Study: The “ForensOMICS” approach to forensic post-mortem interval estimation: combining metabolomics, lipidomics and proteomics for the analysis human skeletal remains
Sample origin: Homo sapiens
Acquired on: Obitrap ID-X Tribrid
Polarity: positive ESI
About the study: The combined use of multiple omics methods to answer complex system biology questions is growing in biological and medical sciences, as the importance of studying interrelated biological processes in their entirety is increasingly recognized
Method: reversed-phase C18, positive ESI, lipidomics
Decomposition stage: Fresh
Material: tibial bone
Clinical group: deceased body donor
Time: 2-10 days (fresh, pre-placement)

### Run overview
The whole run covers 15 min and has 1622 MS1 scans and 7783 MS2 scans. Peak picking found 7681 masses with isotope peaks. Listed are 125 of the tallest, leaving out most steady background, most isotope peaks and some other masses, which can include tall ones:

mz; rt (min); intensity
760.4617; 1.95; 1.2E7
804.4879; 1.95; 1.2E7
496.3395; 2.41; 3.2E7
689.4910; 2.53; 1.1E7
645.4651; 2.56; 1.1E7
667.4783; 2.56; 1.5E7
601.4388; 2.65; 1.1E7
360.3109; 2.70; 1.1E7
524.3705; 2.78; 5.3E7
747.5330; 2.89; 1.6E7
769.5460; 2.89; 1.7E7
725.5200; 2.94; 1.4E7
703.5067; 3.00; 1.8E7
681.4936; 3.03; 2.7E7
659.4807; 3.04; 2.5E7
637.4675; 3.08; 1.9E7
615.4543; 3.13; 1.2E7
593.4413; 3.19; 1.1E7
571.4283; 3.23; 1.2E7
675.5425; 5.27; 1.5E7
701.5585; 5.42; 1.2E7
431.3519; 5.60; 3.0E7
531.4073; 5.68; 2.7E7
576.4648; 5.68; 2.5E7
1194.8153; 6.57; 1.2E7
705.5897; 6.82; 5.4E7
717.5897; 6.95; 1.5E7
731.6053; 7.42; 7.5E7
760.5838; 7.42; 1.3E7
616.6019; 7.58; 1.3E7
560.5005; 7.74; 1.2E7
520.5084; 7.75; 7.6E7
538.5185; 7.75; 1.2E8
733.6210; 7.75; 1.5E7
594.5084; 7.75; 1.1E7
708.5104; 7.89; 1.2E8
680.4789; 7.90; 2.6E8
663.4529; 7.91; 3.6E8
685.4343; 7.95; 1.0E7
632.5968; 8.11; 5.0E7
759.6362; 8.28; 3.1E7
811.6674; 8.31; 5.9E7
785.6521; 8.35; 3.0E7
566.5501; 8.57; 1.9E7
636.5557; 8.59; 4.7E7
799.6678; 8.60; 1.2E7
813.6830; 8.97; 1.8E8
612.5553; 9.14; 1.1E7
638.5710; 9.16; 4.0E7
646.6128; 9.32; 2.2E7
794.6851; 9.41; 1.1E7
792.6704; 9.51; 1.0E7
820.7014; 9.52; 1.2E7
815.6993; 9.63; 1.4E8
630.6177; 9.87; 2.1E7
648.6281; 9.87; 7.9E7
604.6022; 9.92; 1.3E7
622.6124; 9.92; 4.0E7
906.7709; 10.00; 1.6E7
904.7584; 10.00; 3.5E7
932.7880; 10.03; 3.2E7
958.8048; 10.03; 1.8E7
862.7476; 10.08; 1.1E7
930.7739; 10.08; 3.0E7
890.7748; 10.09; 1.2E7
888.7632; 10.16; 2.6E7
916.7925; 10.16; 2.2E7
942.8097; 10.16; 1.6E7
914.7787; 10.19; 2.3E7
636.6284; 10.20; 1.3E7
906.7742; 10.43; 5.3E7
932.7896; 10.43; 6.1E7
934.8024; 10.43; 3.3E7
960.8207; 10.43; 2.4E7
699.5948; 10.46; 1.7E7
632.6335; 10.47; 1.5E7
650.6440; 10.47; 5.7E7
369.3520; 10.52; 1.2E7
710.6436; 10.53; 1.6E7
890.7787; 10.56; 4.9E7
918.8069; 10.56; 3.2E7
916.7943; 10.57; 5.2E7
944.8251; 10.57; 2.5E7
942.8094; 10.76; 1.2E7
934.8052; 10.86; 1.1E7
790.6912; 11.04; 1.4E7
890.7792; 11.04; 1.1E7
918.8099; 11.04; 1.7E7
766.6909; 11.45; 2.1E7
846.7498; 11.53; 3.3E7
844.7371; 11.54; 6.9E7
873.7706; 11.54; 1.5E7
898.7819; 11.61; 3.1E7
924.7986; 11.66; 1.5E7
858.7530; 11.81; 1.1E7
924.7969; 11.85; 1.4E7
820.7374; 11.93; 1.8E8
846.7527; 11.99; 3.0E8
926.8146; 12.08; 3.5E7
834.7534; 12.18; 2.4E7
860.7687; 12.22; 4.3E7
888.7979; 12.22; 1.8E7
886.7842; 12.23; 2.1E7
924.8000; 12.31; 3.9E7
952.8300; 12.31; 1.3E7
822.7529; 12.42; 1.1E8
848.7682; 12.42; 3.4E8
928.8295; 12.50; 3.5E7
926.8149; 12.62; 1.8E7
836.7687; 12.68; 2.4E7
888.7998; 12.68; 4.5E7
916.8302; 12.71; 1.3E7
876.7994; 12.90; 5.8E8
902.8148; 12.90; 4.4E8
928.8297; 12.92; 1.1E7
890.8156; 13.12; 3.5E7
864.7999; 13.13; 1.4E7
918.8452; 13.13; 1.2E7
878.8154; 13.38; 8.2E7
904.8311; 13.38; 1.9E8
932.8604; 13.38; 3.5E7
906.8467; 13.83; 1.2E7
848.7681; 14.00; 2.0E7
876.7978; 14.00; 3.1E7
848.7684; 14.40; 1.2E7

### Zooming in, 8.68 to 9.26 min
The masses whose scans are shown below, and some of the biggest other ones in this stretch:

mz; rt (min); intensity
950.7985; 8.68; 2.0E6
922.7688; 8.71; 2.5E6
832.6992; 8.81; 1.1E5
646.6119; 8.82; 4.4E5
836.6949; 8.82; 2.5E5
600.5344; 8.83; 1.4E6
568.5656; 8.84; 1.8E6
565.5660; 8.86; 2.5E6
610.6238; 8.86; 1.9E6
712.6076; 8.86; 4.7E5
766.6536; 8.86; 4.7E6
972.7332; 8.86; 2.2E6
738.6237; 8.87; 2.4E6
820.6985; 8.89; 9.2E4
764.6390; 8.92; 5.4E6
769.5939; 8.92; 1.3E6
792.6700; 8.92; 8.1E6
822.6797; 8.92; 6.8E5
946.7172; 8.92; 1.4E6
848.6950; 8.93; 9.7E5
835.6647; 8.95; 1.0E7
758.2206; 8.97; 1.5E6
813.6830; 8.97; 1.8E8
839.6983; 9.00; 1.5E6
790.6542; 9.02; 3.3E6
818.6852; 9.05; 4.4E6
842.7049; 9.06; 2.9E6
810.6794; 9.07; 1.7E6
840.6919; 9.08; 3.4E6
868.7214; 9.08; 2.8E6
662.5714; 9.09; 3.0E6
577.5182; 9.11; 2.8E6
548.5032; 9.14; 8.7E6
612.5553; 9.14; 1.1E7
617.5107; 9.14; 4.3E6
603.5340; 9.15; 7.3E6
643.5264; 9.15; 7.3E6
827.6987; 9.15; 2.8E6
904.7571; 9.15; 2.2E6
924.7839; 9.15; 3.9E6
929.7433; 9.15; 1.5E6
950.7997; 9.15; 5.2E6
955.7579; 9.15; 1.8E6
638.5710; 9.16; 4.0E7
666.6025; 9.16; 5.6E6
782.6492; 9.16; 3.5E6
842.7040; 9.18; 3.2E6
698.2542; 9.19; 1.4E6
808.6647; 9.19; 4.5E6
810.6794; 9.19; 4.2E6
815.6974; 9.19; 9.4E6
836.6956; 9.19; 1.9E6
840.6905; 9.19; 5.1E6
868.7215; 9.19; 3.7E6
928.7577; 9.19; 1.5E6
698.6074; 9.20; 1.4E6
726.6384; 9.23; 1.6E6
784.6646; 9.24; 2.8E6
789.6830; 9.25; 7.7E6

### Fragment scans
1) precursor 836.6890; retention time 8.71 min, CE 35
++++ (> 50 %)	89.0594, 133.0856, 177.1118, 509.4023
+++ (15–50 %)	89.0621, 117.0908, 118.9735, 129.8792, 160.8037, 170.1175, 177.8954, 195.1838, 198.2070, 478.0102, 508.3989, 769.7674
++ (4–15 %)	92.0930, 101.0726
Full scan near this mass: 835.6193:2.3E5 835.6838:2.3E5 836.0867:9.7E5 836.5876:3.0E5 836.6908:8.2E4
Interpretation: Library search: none. No confident formula. By mass alone: 170.1175 C9H16NO2+, 117.0908 C6H13O2+, 89.0594 C4H9O2+. The spectrum may be mixed.

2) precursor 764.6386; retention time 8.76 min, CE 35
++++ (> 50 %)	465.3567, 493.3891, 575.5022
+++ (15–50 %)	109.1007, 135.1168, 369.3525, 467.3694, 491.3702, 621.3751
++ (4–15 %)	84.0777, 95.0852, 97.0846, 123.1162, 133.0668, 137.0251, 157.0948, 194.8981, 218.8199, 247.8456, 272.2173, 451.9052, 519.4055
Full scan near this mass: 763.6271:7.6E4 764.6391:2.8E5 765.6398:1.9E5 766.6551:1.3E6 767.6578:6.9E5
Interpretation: Ion C46H86NO7+, likely [M+NH4]+ of C46H82O7; structure open. (p = 0.91). Class: Glycerolipids.
Assigned peaks: 575.5022 = C37H67O4+ | 493.3891 = C30H53O5+ | 491.3702 = C30H51O5+ | 465.3567 = C28H49O5+ | 135.1168 = C10H15+ | 123.1162 = C9H15+ | 109.1007 = C8H13+ | 95.0852 = C7H11+

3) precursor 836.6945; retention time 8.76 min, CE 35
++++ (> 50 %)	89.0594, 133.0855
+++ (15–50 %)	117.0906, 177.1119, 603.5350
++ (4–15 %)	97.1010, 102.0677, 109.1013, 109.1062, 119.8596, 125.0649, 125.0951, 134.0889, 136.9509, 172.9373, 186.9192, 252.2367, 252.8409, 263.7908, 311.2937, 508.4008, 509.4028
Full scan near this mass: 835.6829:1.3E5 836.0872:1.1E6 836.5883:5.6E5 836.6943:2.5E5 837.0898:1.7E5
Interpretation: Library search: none. No confident formula. By mass alone: 117.0906 C6H13O2+, 109.1013 C8H13+, 97.1010 C7H13+, 89.0594 C4H9O2+. The spectrum may be mixed.

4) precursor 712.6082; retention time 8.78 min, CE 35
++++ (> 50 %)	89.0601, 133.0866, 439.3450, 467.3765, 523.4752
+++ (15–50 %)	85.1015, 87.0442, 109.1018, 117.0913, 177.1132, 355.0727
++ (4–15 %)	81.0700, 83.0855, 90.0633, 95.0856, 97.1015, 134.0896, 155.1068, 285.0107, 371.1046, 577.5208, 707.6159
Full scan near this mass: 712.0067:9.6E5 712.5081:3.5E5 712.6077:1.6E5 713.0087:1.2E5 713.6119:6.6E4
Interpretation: The ion is C42H82NO7+. A better scan would help confirm this. The spectrum may be mixed.

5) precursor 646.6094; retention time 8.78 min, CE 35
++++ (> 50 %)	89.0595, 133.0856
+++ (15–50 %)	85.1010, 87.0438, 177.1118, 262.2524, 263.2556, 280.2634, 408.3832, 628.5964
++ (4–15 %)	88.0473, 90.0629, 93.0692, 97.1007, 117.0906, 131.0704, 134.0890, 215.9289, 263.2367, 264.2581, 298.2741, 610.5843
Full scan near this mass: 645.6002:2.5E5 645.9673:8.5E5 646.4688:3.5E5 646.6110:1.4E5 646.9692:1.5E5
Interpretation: Ion formula probably C42H80NO3+. (p = 0.54) The spectrum may be mixed.
Assigned peaks: 408.3832 = C26H50NO2+ | 298.2741 = C18H36NO2+ | 280.2634 = C18H34NO+ | 263.2367 = C18H31O+ | 262.2524 = C18H32N+ | 131.0704 = C6H11O3+ | 117.0906 = C6H13O2+ | 97.1007 = C7H13+ | 93.0692 = C7H9+ | 87.0438 = C4H7O2+ | 85.1010 = C6H13+

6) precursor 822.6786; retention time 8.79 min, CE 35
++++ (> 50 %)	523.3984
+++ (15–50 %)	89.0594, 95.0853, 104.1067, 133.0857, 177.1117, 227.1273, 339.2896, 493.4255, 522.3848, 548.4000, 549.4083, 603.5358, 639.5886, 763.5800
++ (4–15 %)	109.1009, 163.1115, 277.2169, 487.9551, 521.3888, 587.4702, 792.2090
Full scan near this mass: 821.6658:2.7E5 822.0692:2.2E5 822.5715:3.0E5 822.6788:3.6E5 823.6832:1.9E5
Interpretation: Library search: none. No confident formula. By mass alone: 163.1115 C11H15O+, 109.1009 C8H13+, 104.1067 C5H14NO+, 95.0853 C7H11+, 89.0594 C4H9O2+. The spectrum may be mixed.

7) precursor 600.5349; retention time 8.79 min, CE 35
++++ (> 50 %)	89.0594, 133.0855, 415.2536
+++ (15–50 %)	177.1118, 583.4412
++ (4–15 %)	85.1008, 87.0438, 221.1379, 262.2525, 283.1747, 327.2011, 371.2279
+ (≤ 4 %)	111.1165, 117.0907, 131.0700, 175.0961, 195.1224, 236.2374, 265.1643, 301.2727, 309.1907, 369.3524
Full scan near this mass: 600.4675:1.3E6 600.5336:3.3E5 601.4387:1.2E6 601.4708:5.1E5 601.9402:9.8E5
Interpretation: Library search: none. No confident formula. By mass alone: 89.0594 C4H9O2+, 87.0438 C4H7O2+, 85.1008 C6H13+. The spectrum may be mixed.

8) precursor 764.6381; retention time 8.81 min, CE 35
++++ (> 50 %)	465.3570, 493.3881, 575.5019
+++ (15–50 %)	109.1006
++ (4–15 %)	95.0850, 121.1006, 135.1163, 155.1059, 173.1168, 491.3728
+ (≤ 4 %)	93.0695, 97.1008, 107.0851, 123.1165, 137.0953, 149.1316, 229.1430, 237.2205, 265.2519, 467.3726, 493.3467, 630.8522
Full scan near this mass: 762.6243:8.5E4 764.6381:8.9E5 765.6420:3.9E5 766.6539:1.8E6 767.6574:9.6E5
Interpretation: Ion C46H86NO7+, likely [M+NH4]+ of C46H82O7; structure open. (p = 0.95).
Assigned peaks: 575.5019 = C37H67O4+ | 493.3881 = C30H53O5+ | 491.3728 = C30H51O5+ | 465.3570 = C28H49O5+ | 173.1168 = C9H17O3+ | 155.1059 = C9H15O2+ | 135.1163 = C10H15+ | 121.1006 = C9H13+ | 109.1006 = C8H13+ | 95.0850 = C7H11+

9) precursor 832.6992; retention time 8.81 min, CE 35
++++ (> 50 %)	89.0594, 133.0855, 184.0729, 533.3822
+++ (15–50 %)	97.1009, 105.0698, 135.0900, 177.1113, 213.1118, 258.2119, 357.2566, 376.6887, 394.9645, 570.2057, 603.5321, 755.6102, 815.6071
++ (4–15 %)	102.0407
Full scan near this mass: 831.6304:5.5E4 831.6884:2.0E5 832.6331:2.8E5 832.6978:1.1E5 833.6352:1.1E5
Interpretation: Tentatively the lipid SM 42:1;O3 (C47H95N2O7P, [M+H]+). The selected precursor is its M+1 isotope peak. (p = 0.53) The spectrum may be mixed.

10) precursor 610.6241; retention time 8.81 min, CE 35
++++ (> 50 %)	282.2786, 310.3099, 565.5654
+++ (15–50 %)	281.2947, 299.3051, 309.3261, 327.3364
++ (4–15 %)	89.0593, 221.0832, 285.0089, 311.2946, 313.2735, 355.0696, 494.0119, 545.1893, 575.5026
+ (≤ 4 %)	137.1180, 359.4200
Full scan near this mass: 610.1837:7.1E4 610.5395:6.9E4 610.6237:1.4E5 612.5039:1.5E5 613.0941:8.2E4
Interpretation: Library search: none. Candidate ion formulas, none certain: C38H80N3O2+ 0.75. Top candidate: [M+H]+ of C38H79N3O2. Under C38H80N3O2+: peaks explained: 565.5654 C36H73N2O2+, 327.3364 C20H43N2O+, 311.2946 C20H39O2+, 310.3099 C20H40NO+, 309.3261 C20H41N2+, 299.3051 C18H39N2O+, 282.2786 C18H36NO+, 281.2947 C18H37N2+. Neutral losses: C2H7N to 565.5654. The spectrum may be mixed.

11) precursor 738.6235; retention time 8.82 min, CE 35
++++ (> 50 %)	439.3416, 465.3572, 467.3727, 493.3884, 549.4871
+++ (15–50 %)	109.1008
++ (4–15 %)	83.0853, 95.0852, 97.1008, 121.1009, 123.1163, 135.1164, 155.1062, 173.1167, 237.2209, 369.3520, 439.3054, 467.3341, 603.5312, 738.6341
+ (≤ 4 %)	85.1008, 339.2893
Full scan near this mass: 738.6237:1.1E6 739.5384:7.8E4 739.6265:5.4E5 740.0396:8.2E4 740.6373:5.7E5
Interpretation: [M+NH4]+ of C44H80O7; a weak lead is CCCCCC=CCC=CCCCCCCCC(=O)OCC(CO)COC(=O)CCCC(=O)OC(CCCCCCCC)CCCCCCCC or something close to it. (p = 0.52).
Assigned peaks: 603.5312 = C39H71O4+ | 549.4871 = C35H65O4+ | 493.3884 = C30H53O5+ | 467.3727 = C28H51O5+ | 467.3341 = C27H47O6+ | 465.3572 = C28H49O5+ | 439.3416 = C26H47O5+ | 439.3054 = C25H43O6+ | 237.2209 = C16H29O+ | 173.1167 = C9H17O3+ | 155.1062 = C9H15O2+ | 135.1164 = C10H15+ | 123.1163 = C9H15+ | 121.1009 = C9H13+ | 109.1008 = C8H13+ | 97.1008 = C7H13+ | 95.0852 = C7H11+ | 83.0853 = C6H11+

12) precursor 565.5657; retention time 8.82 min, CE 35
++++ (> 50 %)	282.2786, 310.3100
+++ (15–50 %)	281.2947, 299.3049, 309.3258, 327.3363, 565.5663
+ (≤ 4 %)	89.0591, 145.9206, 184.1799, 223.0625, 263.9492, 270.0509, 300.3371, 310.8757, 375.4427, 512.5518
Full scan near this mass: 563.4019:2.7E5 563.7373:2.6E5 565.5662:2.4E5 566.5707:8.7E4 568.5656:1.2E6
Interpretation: Likely N-[2-(hexadecanoylamino)ethyl]octadecanamide, CCCCCCCCCCCCCCCCCC(=O)NCCNC(=O)CCCCCCCCCCCCCCC or a close isomer (C36H72N2O2, [M+H]+). (p = 0.73).
Assigned peaks: 565.5663 = C36H73N2O2+ (precursor) | 327.3363 = C20H43N2O+ | 310.3100 = C20H40NO+ | 309.3258 = C20H41N2+ | 299.3049 = C18H39N2O+ | 282.2786 = C18H36NO+ | 281.2947 = C18H37N2+

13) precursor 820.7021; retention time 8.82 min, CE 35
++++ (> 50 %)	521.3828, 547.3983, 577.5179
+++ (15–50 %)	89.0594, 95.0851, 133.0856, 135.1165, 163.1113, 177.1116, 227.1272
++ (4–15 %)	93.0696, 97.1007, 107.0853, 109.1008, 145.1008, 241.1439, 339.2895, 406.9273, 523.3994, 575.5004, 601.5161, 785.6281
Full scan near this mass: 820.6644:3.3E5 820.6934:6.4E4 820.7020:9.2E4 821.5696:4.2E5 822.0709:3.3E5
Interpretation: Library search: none. No confident formula. By mass alone: 163.1113 C11H15O+, 145.1008 C11H13+, 135.1165 C10H15+, 109.1008 C8H13+, 107.0853 C8H11+, 97.1007 C7H13+, 95.0851 C7H11+, 93.0696 C7H9+, 89.0594 C4H9O2+. The spectrum may be mixed.

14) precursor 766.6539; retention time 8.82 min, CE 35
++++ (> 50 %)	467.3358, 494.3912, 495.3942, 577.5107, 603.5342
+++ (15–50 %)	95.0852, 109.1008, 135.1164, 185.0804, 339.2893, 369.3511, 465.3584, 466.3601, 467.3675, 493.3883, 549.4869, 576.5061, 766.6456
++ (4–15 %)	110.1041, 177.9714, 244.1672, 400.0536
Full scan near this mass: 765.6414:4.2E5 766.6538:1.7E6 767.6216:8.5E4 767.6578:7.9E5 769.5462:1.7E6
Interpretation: Ion formula probably C46H88NO7+.

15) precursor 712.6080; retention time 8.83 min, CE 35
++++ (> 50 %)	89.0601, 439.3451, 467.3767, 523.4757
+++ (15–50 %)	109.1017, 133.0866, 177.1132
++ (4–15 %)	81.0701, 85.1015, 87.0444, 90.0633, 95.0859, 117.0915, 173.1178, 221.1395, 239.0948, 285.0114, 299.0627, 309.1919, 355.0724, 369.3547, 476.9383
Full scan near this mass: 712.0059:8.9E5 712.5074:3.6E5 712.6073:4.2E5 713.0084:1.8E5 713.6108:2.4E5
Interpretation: The ion is C42H82NO7+. A better scan would help confirm this. The spectrum may be mixed.

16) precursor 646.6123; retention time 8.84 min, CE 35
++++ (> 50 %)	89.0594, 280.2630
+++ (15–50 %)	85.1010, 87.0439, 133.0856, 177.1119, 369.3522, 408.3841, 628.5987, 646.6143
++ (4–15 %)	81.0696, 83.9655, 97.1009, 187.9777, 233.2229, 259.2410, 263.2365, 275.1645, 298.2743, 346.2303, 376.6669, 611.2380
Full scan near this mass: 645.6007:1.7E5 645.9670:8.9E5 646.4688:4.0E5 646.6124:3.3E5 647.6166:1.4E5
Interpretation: Ion formula probably C42H80NO3+. (p = 0.54) The spectrum may be mixed.
Assigned peaks: 646.6143 = C42H80NO3+ (precursor) | 628.5987 = C42H78NO2+ loss of H2O | 298.2743 = C18H36NO2+ | 280.2630 = C18H34NO+ | 263.2365 = C18H31O+ | 259.2410 = C19H31+ | 97.1009 = C7H13+ | 87.0439 = C4H7O2+ | 85.1010 = C6H13+ | 81.0696 = C6H9+

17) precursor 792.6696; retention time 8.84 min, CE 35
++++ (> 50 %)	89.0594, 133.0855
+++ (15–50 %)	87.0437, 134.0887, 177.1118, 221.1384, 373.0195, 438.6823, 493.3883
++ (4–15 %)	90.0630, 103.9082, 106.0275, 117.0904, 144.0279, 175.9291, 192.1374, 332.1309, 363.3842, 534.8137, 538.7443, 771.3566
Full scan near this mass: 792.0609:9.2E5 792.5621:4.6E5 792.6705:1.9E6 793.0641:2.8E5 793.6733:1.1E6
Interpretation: Ion formula probably C48H90NO7+. This ion alone may not settle the call. (p = 0.63).
Assigned peaks: 493.3883 = C30H53O5+ | 192.1374 = C12H18NO+ | 144.0279 = C5H6NO4+ | 117.0904 = C6H13O2+ | 106.0275 = C6H4NO+ | 87.0437 = C4H7O2+

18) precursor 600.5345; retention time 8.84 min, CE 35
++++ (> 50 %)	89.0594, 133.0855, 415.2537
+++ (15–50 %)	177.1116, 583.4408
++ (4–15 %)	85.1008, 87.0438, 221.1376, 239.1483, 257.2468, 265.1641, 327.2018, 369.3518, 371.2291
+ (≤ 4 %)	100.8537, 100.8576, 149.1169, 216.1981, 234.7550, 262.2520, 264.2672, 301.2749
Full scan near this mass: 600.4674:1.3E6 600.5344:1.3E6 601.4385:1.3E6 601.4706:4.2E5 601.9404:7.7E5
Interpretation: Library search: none. No confident formula. By mass alone: 89.0594 C4H9O2+, 87.0438 C4H7O2+, 85.1008 C6H13+. The spectrum may be mixed.

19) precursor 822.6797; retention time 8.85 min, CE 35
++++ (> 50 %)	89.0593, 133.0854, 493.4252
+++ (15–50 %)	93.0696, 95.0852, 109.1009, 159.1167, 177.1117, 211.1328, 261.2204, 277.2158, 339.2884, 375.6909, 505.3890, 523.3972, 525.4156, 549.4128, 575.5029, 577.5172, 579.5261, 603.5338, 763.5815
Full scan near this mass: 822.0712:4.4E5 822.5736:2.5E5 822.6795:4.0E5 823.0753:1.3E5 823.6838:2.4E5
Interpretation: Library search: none. No confident formula. By mass alone: 159.1167 C12H15+, 109.1009 C8H13+, 95.0852 C7H11+, 93.0696 C7H9+, 89.0593 C4H9O2+. The spectrum may be mixed.

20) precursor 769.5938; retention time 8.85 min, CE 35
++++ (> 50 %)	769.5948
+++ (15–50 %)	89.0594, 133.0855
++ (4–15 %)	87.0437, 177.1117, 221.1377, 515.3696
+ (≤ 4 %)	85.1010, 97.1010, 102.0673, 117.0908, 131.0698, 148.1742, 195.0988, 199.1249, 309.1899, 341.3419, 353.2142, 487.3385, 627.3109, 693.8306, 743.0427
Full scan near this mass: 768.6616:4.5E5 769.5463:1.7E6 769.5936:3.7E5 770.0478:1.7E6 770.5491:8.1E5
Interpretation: Elutes with scan 2, and together they fit one molecule, C46H82O7, as [M+NH4]+ there and [M+Na]+ here. The ion is then C46H82NaO7+.
Assigned peaks: 769.5948 = C46H82NaO7+ (precursor) | 309.1899 = C14H29O7+ | 195.0988 = C9H16NaO3+ | 131.0698 = C6H11O3+ | 117.0908 = C6H13O2+ | 97.1010 = C7H13+ | 87.0437 = C4H7O2+ | 85.1010 = C6H13+

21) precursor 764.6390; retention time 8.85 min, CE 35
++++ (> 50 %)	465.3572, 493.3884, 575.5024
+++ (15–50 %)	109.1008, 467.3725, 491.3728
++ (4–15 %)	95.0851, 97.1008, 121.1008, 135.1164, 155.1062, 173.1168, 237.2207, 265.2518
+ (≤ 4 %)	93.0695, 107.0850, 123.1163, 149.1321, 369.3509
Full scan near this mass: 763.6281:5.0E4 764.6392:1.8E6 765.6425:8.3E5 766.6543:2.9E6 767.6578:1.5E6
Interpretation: Ion C46H86NO7+, likely [M+NH4]+ of C46H82O7; structure open. (p = 0.96). Class: Glycerolipids.
Assigned peaks: 575.5024 = C37H67O4+ | 493.3884 = C30H53O5+ | 491.3728 = C30H51O5+ | 467.3725 = C28H51O5+ | 465.3572 = C28H49O5+ | 265.2518 = C18H33O+ | 237.2207 = C16H29O+ | 173.1168 = C9H17O3+ | 155.1062 = C9H15O2+ | 135.1164 = C10H15+ | 121.1008 = C9H13+ | 109.1008 = C8H13+ | 97.1008 = C7H13+ | 95.0851 = C7H11+

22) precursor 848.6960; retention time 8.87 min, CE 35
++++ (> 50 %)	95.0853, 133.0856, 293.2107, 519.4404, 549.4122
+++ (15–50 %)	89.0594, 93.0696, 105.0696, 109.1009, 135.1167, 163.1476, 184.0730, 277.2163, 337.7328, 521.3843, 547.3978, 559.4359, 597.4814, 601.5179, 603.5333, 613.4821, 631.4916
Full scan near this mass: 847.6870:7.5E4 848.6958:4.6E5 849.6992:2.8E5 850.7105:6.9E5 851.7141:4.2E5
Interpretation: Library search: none. No confident formula. By mass alone: 163.1476 C12H19+, 135.1167 C10H15+, 109.1009 C8H13+, 105.0696 C8H9+, 95.0853 C7H11+, 93.0696 C7H9+, 89.0594 C4H9O2+.

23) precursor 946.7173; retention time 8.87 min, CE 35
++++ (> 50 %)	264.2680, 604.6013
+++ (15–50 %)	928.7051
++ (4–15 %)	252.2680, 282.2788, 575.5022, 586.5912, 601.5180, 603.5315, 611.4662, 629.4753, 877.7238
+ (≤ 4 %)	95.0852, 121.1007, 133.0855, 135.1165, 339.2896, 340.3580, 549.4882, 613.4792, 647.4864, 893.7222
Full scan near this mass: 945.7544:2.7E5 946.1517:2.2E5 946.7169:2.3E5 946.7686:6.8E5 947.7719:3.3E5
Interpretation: Ion C52H100NO13+, likely [M+H]+ of C52H99NO13; structure open. (p = 0.88) The spectrum may be mixed.
Assigned peaks: 928.7051 = C52H98NO12+ loss of H2O | 604.6013 = C40H78NO2+ | 603.5315 = C39H71O4+ | 586.5912 = C40H76NO+ | 575.5022 = C37H67O4+ | 282.2788 = C18H36NO+ | 264.2680 = C18H34N+ | 252.2680 = C17H34N+

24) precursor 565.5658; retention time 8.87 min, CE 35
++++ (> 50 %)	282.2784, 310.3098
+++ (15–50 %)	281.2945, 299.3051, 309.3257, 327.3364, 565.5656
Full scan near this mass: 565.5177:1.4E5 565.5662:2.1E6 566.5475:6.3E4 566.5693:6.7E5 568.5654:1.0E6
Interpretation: The ion is C36H73N2O2+. (p = 1.00).
Assigned peaks: 565.5656 = C36H73N2O2+ (precursor) | 327.3364 = C20H43N2O+ | 310.3098 = C20H40NO+ | 309.3257 = C20H41N2+ | 299.3051 = C18H39N2O+ | 282.2784 = C18H36NO+ | 281.2945 = C18H37N2+

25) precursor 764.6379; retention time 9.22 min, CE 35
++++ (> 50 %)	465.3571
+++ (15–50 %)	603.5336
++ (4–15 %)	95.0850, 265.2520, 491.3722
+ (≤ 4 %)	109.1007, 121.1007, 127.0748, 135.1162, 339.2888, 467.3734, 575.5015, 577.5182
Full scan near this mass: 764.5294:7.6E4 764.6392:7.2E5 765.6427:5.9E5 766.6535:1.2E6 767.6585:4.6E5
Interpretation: Ion formula probably C46H86NO7+.
Assigned peaks: 603.5336 = C39H71O4+ | 491.3722 = C30H51O5+ | 465.3571 = C28H49O5+ | 265.2520 = C18H33O+ | 95.0850 = C7H11+

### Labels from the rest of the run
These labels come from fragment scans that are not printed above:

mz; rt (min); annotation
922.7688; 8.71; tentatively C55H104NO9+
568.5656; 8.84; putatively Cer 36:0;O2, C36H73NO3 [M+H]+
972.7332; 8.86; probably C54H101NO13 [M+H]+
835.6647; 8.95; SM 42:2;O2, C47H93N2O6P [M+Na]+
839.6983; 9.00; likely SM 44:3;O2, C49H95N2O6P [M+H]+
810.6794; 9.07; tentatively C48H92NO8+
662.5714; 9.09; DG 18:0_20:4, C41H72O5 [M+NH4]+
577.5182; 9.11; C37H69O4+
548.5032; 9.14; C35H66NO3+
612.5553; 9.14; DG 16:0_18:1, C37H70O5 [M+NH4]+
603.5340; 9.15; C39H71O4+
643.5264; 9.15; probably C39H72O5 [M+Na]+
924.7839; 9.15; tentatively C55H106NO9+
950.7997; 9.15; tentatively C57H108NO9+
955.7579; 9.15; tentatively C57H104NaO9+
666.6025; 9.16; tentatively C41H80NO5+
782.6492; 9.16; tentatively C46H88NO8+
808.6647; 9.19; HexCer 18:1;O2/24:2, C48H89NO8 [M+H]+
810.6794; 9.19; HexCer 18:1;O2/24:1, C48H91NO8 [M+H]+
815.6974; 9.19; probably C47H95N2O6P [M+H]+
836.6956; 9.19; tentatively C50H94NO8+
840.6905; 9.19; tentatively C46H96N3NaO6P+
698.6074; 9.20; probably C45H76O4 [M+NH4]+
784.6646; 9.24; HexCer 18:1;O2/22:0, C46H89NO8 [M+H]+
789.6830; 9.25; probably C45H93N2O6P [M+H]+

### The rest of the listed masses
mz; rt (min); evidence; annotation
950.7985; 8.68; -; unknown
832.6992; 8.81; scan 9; perhaps an isotope peak of C47H96N2O7P+
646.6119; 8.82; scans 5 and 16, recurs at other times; tentatively C42H80NO3+ (the spectrum may be mixed) (perhaps background, or a peak's tail)
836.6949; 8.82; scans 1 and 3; unknown
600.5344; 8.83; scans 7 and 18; unknown
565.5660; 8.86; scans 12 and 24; likely N-[2-(hexadecanoylamino)ethyl]octadecanamide or an isomer, C36H72N2O2 [M+H]+, usually a lab contaminant
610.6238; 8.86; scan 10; unknown
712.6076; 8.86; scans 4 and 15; probably C42H82NO7+ (the spectrum may be mixed)
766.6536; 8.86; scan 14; tentatively C46H88NO7+
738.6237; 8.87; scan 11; tentatively CCCCCC=CCC=CCCCCCCCC(=O)OCC(CO)COC(=O)CCCC(=O)OC(CCCCCCCC)CCCCCCCC or an isomer, C44H80O7 [M+NH4]+
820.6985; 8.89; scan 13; unknown
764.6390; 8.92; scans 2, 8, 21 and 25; probably C46H82O7 [M+NH4]+
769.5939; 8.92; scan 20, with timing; probably [M+Na]+ of the molecule that gives 764.6390 (C46H82O7)
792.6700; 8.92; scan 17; tentatively C48H90NO7+
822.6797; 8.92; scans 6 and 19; unknown
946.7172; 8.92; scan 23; probably C52H99NO13 [M+H]+ (the spectrum may be mixed)
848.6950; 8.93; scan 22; unknown
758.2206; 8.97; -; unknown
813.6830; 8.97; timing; probably [M+H]+ of the molecule that gives 835.6647 (SM 42:2;O2)
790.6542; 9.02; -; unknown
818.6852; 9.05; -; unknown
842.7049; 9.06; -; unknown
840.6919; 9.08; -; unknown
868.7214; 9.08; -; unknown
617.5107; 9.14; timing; probably [M+Na]+ of the molecule that gives 612.5553 (DG 16:0_18:1)
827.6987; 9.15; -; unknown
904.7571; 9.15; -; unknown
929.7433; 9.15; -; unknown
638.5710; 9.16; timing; probably [M+NH4]+ of the molecule that gives 643.5264 (C39H72O5)
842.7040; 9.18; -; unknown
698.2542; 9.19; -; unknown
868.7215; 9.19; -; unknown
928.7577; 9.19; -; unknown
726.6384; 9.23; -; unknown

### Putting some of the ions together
- At 8.92 min, 2 masses probably come from one molecule, C46H82O7: 764.6390 [M+NH4]+ and 769.5939 [M+Na]+.
- At 8.95 min, 2 masses probably come from one molecule, SM 42:2;O2 (C47H93N2O6P): 835.6647 [M+Na]+ and 813.6830 [M+H]+.
- At 9.14 min, 2 masses probably come from one molecule, DG 16:0_18:1 (C37H70O5): 612.5553 [M+NH4]+ and 617.5107 [M+Na]+.
- At 9.15 min, 2 masses probably come from one molecule, C39H72O5: 643.5264 [M+Na]+ and 638.5710 [M+NH4]+.